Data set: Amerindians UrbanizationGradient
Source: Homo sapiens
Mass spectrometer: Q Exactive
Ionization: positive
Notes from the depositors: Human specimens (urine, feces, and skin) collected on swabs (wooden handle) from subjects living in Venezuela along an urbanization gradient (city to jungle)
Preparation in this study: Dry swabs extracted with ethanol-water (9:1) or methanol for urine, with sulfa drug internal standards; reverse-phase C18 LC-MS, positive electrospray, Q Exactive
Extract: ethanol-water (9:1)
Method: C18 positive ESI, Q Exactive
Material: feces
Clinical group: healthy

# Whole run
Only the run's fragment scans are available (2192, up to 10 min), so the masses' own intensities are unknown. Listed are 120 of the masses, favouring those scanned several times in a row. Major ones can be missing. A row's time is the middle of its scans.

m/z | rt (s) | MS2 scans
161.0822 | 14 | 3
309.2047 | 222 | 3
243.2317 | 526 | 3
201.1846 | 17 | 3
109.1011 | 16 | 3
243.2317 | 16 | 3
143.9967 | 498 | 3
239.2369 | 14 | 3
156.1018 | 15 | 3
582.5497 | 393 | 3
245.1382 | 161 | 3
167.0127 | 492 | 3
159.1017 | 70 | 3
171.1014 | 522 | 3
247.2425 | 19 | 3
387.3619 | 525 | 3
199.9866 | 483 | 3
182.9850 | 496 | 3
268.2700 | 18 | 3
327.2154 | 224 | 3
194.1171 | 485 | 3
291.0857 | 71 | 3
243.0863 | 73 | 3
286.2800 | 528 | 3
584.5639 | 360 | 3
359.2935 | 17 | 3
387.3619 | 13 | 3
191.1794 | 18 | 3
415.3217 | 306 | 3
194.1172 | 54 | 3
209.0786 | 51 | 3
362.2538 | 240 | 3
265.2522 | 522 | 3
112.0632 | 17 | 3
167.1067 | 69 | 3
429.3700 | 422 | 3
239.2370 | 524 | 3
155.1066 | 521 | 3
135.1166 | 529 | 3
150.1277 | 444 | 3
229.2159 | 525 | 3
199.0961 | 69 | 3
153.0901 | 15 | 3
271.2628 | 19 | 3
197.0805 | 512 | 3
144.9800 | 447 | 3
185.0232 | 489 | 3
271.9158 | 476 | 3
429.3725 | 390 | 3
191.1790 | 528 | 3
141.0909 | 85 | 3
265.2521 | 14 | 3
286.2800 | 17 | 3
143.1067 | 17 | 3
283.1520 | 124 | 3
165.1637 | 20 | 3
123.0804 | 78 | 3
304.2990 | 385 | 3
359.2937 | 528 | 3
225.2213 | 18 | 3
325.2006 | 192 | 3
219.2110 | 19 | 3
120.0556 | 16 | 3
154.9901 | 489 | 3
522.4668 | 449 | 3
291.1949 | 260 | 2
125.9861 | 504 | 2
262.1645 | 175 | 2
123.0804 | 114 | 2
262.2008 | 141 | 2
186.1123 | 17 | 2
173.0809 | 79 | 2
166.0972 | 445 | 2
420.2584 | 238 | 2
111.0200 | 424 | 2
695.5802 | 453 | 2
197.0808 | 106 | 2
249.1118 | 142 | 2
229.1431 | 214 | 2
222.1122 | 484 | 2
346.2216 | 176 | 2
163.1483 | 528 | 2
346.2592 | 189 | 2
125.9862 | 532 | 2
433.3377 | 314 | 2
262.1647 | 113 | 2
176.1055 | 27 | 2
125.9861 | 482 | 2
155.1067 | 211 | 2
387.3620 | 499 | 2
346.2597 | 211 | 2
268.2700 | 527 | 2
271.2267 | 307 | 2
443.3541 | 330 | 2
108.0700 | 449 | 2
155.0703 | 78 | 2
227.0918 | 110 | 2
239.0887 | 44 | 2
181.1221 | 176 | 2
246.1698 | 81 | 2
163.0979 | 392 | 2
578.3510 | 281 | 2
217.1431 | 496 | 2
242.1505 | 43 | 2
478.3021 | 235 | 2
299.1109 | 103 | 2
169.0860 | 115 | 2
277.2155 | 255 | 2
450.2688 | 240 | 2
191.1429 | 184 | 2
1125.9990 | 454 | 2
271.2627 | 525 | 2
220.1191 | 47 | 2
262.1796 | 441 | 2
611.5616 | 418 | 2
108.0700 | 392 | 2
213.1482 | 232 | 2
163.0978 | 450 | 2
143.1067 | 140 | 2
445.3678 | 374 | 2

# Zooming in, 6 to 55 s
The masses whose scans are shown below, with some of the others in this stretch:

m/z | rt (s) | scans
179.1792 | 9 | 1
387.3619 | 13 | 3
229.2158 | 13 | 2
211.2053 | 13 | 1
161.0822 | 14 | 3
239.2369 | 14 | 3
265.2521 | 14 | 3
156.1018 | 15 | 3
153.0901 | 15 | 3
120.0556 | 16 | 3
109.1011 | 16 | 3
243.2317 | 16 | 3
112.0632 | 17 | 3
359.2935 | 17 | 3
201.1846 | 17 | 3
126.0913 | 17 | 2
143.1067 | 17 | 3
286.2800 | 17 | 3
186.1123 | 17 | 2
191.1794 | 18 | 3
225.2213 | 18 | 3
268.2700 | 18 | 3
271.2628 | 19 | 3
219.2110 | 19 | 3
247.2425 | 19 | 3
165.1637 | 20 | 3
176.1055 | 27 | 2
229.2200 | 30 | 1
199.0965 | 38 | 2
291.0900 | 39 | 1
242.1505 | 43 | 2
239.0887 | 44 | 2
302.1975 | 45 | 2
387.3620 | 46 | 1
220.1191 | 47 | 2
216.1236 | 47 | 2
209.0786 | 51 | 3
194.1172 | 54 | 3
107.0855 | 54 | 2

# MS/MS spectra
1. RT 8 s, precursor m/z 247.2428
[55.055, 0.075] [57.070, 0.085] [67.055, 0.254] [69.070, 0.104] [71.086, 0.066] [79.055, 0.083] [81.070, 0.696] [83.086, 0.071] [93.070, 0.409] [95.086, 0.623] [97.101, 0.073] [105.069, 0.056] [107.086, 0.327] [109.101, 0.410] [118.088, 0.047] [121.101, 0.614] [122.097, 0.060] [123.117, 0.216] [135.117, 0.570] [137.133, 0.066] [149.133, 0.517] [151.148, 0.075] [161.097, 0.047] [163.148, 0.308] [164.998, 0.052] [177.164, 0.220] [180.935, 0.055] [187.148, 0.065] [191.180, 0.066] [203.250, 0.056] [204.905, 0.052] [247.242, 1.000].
The ion is C18H31+. Estimated probability 1.00.
Peaks: 247.242 = precursor; 191.180 = C14H23+ (loss of C4H8); 177.164 = C13H21+ (loss of C5H10); 163.148 = C12H19+ (loss of C6H12); 151.148 = C11H19+ (loss of C7H12); 149.133 = C11H17+ (loss of C7H14); 137.133 = C10H17+ (loss of C8H14); 123.117 = C9H15+ (loss of C9H16); 109.101 = C8H13+ (loss of C10H18); 107.086 = C8H11+ (loss of C10H20); 105.069 = C8H9+ (loss of C10H22); 97.101 = C7H13+ (loss of C11H18); 95.086 = C7H11+ (loss of C11H20); 93.070 = C7H9+ (loss of C11H22); 83.086 = C6H11+ (loss of C12H20); 81.070 = C6H9+ (loss of C12H22); 79.055 = C6H7+ (loss of C12H24); 71.086 = C5H11+ (loss of C13H20); 69.070 = C5H9+ (loss of C13H22); 67.055 = C5H7+ (loss of C13H24); 57.070 = C4H9+ (loss of C14H22); 55.055 = C4H7+ (loss of C14H24)

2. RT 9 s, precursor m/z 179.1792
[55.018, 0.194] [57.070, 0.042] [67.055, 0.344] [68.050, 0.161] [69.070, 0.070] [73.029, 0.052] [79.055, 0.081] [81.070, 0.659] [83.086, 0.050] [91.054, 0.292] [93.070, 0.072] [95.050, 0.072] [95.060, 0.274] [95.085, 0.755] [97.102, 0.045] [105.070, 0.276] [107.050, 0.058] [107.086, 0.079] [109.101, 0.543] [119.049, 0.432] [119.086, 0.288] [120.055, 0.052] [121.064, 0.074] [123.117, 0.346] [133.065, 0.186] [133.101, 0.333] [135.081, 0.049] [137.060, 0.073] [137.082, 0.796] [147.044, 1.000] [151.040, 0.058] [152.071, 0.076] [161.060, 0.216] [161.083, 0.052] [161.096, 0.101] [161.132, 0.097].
Best ion formula, uncertain: C13H23+. Some main peaks are unassigned, so the spectrum may be mixed.

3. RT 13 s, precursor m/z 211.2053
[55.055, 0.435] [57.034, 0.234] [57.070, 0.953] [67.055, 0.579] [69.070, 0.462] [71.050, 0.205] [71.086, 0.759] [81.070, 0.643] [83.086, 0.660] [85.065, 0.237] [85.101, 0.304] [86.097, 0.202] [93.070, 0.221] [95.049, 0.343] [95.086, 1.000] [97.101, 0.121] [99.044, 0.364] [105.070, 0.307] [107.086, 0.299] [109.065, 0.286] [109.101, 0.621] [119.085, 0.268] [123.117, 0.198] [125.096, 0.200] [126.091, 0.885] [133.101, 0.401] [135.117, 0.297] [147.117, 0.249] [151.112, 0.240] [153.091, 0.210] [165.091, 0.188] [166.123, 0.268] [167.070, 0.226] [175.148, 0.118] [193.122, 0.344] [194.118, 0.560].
Fragments with one fitting formula: 123.117 C9H15+, 109.101 C8H13+, 97.101 C7H13+, 95.086 C7H11+, 85.101 C6H13+, 83.086 C6H11+, 81.070 C6H9+, 71.086 C5H11+, 71.050 C4H7O+, 69.070 C5H9+, 67.055 C5H7+, 57.070 C4H9+, 57.034 C3H5O+, 55.055 C4H7+. No confident formula. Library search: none.

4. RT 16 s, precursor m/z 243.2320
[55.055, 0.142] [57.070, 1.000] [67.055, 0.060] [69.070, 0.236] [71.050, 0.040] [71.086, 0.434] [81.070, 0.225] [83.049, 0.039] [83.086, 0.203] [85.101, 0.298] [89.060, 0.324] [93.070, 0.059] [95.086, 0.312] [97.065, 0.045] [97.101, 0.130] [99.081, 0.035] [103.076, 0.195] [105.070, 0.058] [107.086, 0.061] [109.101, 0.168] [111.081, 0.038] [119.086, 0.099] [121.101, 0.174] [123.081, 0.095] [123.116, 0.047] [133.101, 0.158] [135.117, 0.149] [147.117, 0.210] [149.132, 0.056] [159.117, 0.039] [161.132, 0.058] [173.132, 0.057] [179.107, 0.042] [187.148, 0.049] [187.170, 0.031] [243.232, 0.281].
Level 3: C15H30O2 | [M+H]+ | Pentadecanoic acid or isomer | CCCCCCCCCCCCCCC(=O)O Chain, branch and double-bond positions are not determined.
Peaks: 243.232 = precursor; 103.076 = C5H11O2+ (loss of C10H20); 97.101 = C7H13+ (loss of C8H18O2); 97.065 = C6H9O+; 95.086 = C7H11+; 93.070 = C7H9+; 85.101 = C6H13+ (loss of C9H18O2); 83.086 = C6H11+ (loss of C9H20O2); 83.049 = C5H7O+; 81.070 = C6H9+; 71.086 = C5H11+ (loss of C10H20O2); 71.050 = C4H7O+ (loss of C11H24O); 69.070 = C5H9+ (loss of C10H22O2); 67.055 = C5H7+; 57.070 = C4H9+ (loss of C11H22O2); 55.055 = C4H7+ (loss of C11H24O2)

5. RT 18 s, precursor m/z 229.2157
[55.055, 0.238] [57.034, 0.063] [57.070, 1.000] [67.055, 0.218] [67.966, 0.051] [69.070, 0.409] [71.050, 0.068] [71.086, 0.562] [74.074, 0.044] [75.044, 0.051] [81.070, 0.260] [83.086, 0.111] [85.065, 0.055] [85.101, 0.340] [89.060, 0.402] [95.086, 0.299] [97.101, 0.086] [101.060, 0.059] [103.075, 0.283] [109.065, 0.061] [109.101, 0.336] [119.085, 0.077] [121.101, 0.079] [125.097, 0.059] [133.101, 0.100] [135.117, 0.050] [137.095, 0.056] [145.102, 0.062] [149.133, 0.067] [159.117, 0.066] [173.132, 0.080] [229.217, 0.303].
Tentative: Myristic acid (C14H28O2, [M+H]+), CCCCCCCCCCCCCC(=O)O, or a close isomer. In shorthand, FA 14:0. Alternative with the same formula: FA 14:0.
Peaks: 229.217 = precursor; 103.075 = C5H11O2+ (loss of C9H18); 97.101 = C7H13+ (loss of C7H16O2); 95.086 = C7H11+; 85.101 = C6H13+ (loss of C8H16O2); 83.086 = C6H11+ (loss of C8H18O2); 81.070 = C6H9+; 71.086 = C5H11+ (loss of C9H18O2); 71.050 = C4H7O+ (loss of C10H22O); 69.070 = C5H9+ (loss of C9H20O2); 57.070 = C4H9+ (loss of C10H20O2); 55.055 = C4H7+ (loss of C10H22O2)

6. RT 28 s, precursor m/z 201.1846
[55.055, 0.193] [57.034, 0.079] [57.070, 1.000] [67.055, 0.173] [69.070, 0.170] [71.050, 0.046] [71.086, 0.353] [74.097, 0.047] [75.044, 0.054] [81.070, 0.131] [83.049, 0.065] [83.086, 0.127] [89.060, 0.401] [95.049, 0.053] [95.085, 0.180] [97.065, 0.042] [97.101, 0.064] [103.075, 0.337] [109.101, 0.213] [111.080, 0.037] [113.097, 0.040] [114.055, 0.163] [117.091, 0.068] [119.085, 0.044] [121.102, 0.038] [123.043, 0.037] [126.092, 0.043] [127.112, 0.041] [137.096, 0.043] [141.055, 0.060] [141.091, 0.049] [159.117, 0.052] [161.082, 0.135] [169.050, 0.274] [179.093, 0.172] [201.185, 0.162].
Tentatively Dodecanoic acid, CCCCCCCCCCCC(=O)O or a related isomer (C12H24O2, [M+H]+). Estimated probability 0.68. Likely class: Fatty Acyls.
Peaks: 201.185 = precursor; 127.112 = C8H15O+ (loss of C4H10O); 117.091 = C6H13O2+ (loss of C6H12); 109.101 = C8H13+; 103.075 = C5H11O2+ (loss of C7H14); 97.101 = C7H13+ (loss of C5H12O2); 97.065 = C6H9O+; 95.085 = C7H11+; 83.086 = C6H11+ (loss of C6H14O2); 83.049 = C5H7O+; 81.070 = C6H9+; 75.044 = C3H7O2+ (loss of C9H18); 71.086 = C5H11+ (loss of C7H14O2); 71.050 = C4H7O+ (loss of C8H18O); 69.070 = C5H9+ (loss of C7H16O2); 67.055 = C5H7+; 57.070 = C4H9+ (loss of C8H16O2); 57.034 = C3H5O+ (loss of C9H20O); 55.055 = C4H7+ (loss of C8H18O2)
Structure candidates for C12H24O2 [M+H]+, most likely first: Dodecanoic acid, CCCCCCCCCCCC(=O)O (0.30); something else (0.70)

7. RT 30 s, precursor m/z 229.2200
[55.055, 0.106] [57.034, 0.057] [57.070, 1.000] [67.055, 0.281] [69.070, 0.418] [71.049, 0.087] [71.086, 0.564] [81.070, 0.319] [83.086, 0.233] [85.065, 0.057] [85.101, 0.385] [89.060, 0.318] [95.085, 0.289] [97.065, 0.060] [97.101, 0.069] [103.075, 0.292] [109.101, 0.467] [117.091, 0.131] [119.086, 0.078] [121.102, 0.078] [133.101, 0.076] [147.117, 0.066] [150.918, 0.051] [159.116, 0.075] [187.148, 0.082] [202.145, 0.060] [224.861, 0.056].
No confident formula. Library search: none.

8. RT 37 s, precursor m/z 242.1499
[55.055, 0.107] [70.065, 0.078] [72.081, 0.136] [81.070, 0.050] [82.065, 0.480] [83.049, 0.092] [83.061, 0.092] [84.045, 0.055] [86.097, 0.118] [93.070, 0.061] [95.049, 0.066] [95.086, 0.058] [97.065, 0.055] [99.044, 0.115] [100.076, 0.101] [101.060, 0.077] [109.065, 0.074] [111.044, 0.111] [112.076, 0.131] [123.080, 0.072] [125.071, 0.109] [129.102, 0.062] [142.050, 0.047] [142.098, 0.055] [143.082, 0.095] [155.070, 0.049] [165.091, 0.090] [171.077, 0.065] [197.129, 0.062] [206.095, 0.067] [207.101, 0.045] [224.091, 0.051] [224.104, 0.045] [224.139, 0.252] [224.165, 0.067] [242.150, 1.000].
The ion is C11H20N3O3+. Estimated probability 0.95.
Peaks: 242.150 = precursor; 224.139 = C11H18N3O2+ (loss of H2O); 197.129 = C10H17N2O2+ (loss of CH3NO); 171.077 = C7H11N2O3+ (loss of C4H9N); 165.091 = C10H13O2+ (loss of CH7N3O); 155.070 = C8H11O3+ (loss of C3H9N3); 143.082 = C6H11N2O2+ (loss of C5H9NO); 142.098 = C6H12N3O+ (loss of C5H8O2); 142.050 = C6H8NO3+ (loss of C5H12N2); 129.102 = C6H13N2O+ (loss of C5H7NO2); 125.071 = C6H9N2O+ (loss of C5H11NO2); 123.080 = C8H11O+ (loss of C3H9N3O2); 112.076 = C6H10NO+ (loss of C5H10N2O2); 111.044 = C6H7O2+ (loss of C5H13N3O); 109.065 = C7H9O+ (loss of C4H11N3O2); 101.060 = C5H9O2+ (loss of C6H11N3O); 100.076 = C5H10NO+ (loss of C6H10N2O2); 99.044 = C5H7O2+ (loss of C6H13N3O); 97.065 = C6H9O+ (loss of C5H11N3O2); 95.086 = C7H11+ (loss of C4H9N3O3); 95.049 = C6H7O+ (loss of C5H13N3O2); 93.070 = C7H9+ (loss of C4H11N3O3); 86.097 = C5H12N+ (loss of C6H8N2O3); 84.045 = C4H6NO+ (loss of C7H14N2O2); 83.061 = C4H7N2+ (loss of C7H13NO3); 83.049 = C5H7O+ (loss of C6H13N3O2); 82.065 = C5H8N+ (loss of C6H12N2O3); 81.070 = C6H9+ (loss of C5H11N3O3); 72.081 = C4H10N+ (loss of C7H10N2O3); 70.065 = C4H8N+ (loss of C7H12N2O3); 55.055 = C4H7+ (loss of C7H13N3O3)

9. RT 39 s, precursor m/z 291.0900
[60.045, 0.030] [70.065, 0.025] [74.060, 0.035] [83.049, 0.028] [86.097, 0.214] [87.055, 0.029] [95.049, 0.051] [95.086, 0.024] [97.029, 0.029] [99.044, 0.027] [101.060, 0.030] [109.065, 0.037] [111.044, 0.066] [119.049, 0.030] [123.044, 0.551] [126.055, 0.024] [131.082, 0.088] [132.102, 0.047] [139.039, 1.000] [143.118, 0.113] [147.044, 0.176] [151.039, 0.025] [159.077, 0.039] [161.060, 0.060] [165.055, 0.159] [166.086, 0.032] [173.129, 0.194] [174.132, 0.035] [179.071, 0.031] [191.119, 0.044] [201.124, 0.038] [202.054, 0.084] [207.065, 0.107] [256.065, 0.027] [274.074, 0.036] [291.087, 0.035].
Fragments with one fitting formula: 86.097 C5H12N+. No confident formula. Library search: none.

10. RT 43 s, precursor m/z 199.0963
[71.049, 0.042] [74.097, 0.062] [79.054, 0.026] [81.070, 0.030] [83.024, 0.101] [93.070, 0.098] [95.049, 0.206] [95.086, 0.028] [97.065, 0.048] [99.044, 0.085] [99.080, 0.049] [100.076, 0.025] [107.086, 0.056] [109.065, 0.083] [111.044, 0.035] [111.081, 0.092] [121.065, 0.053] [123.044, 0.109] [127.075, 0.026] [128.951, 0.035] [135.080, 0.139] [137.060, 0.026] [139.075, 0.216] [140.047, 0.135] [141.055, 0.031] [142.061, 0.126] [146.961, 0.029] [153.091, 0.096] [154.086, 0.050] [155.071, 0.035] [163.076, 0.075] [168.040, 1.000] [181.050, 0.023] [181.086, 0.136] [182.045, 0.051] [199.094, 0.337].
The ion is C10H15O4+.

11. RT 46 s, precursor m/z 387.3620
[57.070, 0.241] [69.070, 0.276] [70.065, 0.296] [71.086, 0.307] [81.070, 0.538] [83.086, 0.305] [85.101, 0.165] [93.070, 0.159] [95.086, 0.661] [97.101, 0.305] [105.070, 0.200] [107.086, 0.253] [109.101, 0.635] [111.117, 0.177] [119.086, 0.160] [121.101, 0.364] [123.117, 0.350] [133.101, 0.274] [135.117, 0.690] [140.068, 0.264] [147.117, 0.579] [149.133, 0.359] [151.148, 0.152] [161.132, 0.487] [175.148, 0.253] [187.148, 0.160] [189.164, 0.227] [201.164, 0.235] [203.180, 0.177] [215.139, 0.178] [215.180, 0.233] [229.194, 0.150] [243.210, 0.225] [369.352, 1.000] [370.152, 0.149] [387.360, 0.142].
C27H46O, seen as [M+H]+. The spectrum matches Cholestan-3-One, C12CCC(C(C)CCCC(C)C)C1(C)CCC1C2CCC2CC(=O)CCC21C (MSI level 2).
Peaks: 387.360 = precursor; 369.352 = C27H45+ (loss of H2O); 243.210 = C18H27+ (loss of C9H20O); 229.194 = C17H25+ (loss of C10H22O); 215.180 = C16H23+ (loss of C11H24O); 203.180 = C15H23+ (loss of C12H24O); 201.164 = C15H21+ (loss of C12H26O); 189.164 = C14H21+ (loss of C13H26O); 187.148 = C14H19+; 175.148 = C13H19+; 161.132 = C12H17+; 149.133 = C11H17+; 147.117 = C11H15+; 123.117 = C9H15+; 119.086 = C9H11+; 111.117 = C8H15+; 109.101 = C8H13+; 107.086 = C8H11+; 105.070 = C8H9+; 97.101 = C7H13+; 95.086 = C7H11+; 93.070 = C7H9+; 85.101 = C6H13+ (*CCCC(C)C); 83.086 = C6H11+; 81.070 = C6H9+; 71.086 = C5H11+ (*CCC(C)C); 69.070 = C5H9+; 57.070 = C4H9+ (*CC(C)C)

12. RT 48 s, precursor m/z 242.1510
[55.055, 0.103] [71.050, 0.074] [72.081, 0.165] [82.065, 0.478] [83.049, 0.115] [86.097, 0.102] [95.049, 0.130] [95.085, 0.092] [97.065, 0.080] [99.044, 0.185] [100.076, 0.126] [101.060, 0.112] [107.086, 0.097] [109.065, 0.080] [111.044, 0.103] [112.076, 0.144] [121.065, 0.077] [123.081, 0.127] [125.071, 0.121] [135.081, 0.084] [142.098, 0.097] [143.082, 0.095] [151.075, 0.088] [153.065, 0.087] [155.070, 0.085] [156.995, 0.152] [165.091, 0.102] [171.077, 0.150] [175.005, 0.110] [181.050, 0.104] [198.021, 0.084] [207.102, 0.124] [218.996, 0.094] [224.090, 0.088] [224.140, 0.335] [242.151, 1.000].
Mass differences fit H2O to 224.140. Fragments with one fitting formula: 125.071 C6H9N2O+, 121.065 C8H9O+, 109.065 C7H9O+, 107.086 C8H11+, 97.065 C6H9O+, 95.085 C7H11+, 86.097 C5H12N+, 83.049 C5H7O+, 82.065 C5H8N+, 72.081 C4H10N+, 71.050 C4H7O+, 55.055 C4H7+. Candidate ion formulas, none certain: C11H20N3O3+, score 0.12. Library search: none.

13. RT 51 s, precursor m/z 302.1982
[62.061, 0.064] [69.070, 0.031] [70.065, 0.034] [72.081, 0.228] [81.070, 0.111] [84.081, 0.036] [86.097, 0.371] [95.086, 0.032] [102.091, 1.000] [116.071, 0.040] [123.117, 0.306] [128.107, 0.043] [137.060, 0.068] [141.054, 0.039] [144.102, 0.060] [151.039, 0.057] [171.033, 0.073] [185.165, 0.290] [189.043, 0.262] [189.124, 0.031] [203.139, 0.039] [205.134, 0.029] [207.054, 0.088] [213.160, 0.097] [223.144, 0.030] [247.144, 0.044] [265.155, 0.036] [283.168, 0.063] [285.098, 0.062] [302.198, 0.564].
Best ion formula, uncertain: C15H28NO5+. Estimated probability 0.73.
Peaks: 302.198 = precursor; 151.039 = C8H7O3+; 144.102 = C7H14NO2+ (loss of C8H14O3); 137.060 = C8H9O2+; 128.107 = C7H14NO+ (loss of C8H14O4); 123.117 = C9H15+ (loss of C6H13NO5); 102.091 = C5H12NO+; 86.097 = C5H12N+; 81.070 = C6H9+; 72.081 = C4H10N+; 62.061 = C2H8NO+

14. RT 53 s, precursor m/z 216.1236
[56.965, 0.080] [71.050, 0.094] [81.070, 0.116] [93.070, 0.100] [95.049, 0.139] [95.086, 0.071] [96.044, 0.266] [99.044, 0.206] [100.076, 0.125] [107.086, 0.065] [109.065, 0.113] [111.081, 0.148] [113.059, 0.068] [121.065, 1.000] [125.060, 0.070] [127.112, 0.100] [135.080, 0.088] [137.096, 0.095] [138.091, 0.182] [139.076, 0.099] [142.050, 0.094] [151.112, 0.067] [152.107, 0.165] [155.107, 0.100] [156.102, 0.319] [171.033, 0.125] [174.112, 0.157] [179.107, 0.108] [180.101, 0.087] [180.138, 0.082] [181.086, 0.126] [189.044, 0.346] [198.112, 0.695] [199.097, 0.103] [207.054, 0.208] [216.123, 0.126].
Likely formula C10H17NO4 ([M+H]+, ion C10H18NO4+). Estimated probability 0.87.
Peaks: 216.123 = precursor; 199.097 = C10H15O4+ (loss of NH3); 198.112 = C10H16NO3+ (loss of H2O); 181.086 = C10H13O3+ (loss of H2O + NH3); 180.101 = C10H14NO2+ (loss of 2 H2O); 174.112 = C8H16NO3+ (loss of C2H2O); 156.102 = C8H14NO2+ (loss of C2H4O2); 155.107 = C9H15O2+ (loss of CH3NO2); 152.107 = C9H14NO+ (loss of CH2O2 + H2O); 142.050 = C6H8NO3+ (loss of C4H10O); 139.076 = C8H11O2+ (loss of C2H7NO2); 138.091 = C8H12NO+ (loss of C2H6O3); 137.096 = C9H13O+ (loss of CH5NO3); 135.080 = C9H11O+; 127.112 = C8H15O+ (loss of C2H3NO3); 125.060 = C7H9O2+ (loss of C3H9NO2); 121.065 = C8H9O+; 113.059 = C6H9O2+ (loss of C4H9NO2); 111.081 = C7H11O+ (loss of C3H7NO3); 109.065 = C7H9O+ (loss of C3H9NO3); 107.086 = C8H11+ (loss of C2H7NO4); 100.076 = C5H10NO+ (loss of C5H8O3); 99.044 = C5H7O2+ (loss of C5H11NO2); 96.044 = C5H6NO+ (loss of C5H12O3); 95.086 = C7H11+ (loss of C3H7NO4); 95.049 = C6H7O+ (loss of C4H11NO3); 93.070 = C7H9+ (loss of C3H9NO4); 81.070 = C6H9+ (loss of C4H9NO4); 71.050 = C4H7O+ (loss of C6H11NO3)

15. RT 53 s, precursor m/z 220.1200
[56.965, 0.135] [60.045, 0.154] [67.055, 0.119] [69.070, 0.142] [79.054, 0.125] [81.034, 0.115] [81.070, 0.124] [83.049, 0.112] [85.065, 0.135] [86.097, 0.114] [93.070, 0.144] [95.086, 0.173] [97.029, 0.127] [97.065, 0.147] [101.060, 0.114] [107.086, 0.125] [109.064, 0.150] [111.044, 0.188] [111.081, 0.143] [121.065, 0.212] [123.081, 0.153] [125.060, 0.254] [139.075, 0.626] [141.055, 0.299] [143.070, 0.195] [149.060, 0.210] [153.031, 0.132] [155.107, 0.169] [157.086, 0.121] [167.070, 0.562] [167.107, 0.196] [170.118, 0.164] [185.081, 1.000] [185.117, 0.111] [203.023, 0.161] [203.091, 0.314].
Fragments with one fitting formula: 157.086 C8H13O3+, 95.086 C7H11+, 86.097 C5H12N+, 81.070 C6H9+, 69.070 C5H9+, 67.055 C5H7+, 60.045 C2H6NO+. No confident formula. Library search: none.

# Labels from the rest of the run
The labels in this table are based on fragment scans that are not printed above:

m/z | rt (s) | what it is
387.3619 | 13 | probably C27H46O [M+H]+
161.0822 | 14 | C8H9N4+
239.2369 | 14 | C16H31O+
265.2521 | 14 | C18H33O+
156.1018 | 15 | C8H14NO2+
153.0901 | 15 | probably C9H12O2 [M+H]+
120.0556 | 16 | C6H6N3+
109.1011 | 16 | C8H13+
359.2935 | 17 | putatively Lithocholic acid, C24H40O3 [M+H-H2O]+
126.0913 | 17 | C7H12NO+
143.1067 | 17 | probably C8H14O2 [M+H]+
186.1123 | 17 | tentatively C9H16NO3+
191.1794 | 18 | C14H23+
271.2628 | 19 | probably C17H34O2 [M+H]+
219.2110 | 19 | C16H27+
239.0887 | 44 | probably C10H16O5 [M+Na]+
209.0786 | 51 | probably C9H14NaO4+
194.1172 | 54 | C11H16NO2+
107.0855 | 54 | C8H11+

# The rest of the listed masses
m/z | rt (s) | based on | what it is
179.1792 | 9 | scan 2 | tentatively C13H23+ (the spectrum may be mixed)
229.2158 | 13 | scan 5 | tentatively Myristic acid or an isomer, C14H28O2 [M+H]+
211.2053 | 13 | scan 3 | no label
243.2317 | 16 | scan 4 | tentatively Pentadecanoic acid or an isomer, C15H30O2 [M+H]+
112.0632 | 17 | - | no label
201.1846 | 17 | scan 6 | tentatively Dodecanoic acid or an isomer, C12H24O2 [M+H]+
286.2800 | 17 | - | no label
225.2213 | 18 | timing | probably [M+H-H2O]+ of the molecule that gives 243.2317 (tentatively Pentadecanoic acid or an isomer)
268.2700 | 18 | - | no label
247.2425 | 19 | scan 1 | C18H31+
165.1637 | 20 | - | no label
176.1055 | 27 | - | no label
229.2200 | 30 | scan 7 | no label
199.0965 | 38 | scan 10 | probably C10H15O4+
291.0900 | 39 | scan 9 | no label
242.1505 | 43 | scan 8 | C11H20N3O3+
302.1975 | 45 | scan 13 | tentatively C15H28NO5+
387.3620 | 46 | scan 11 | putatively Cholestan-3-One, C27H46O [M+H]+
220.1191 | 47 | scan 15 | no label
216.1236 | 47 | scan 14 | probably C10H17NO4 [M+H]+

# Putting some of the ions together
- At 16 s, 2 masses probably come from one molecule, tentatively Pentadecanoic acid or an isomer (C15H30O2): 243.2317 [M+H]+ and 225.2213 [M+H-H2O]+.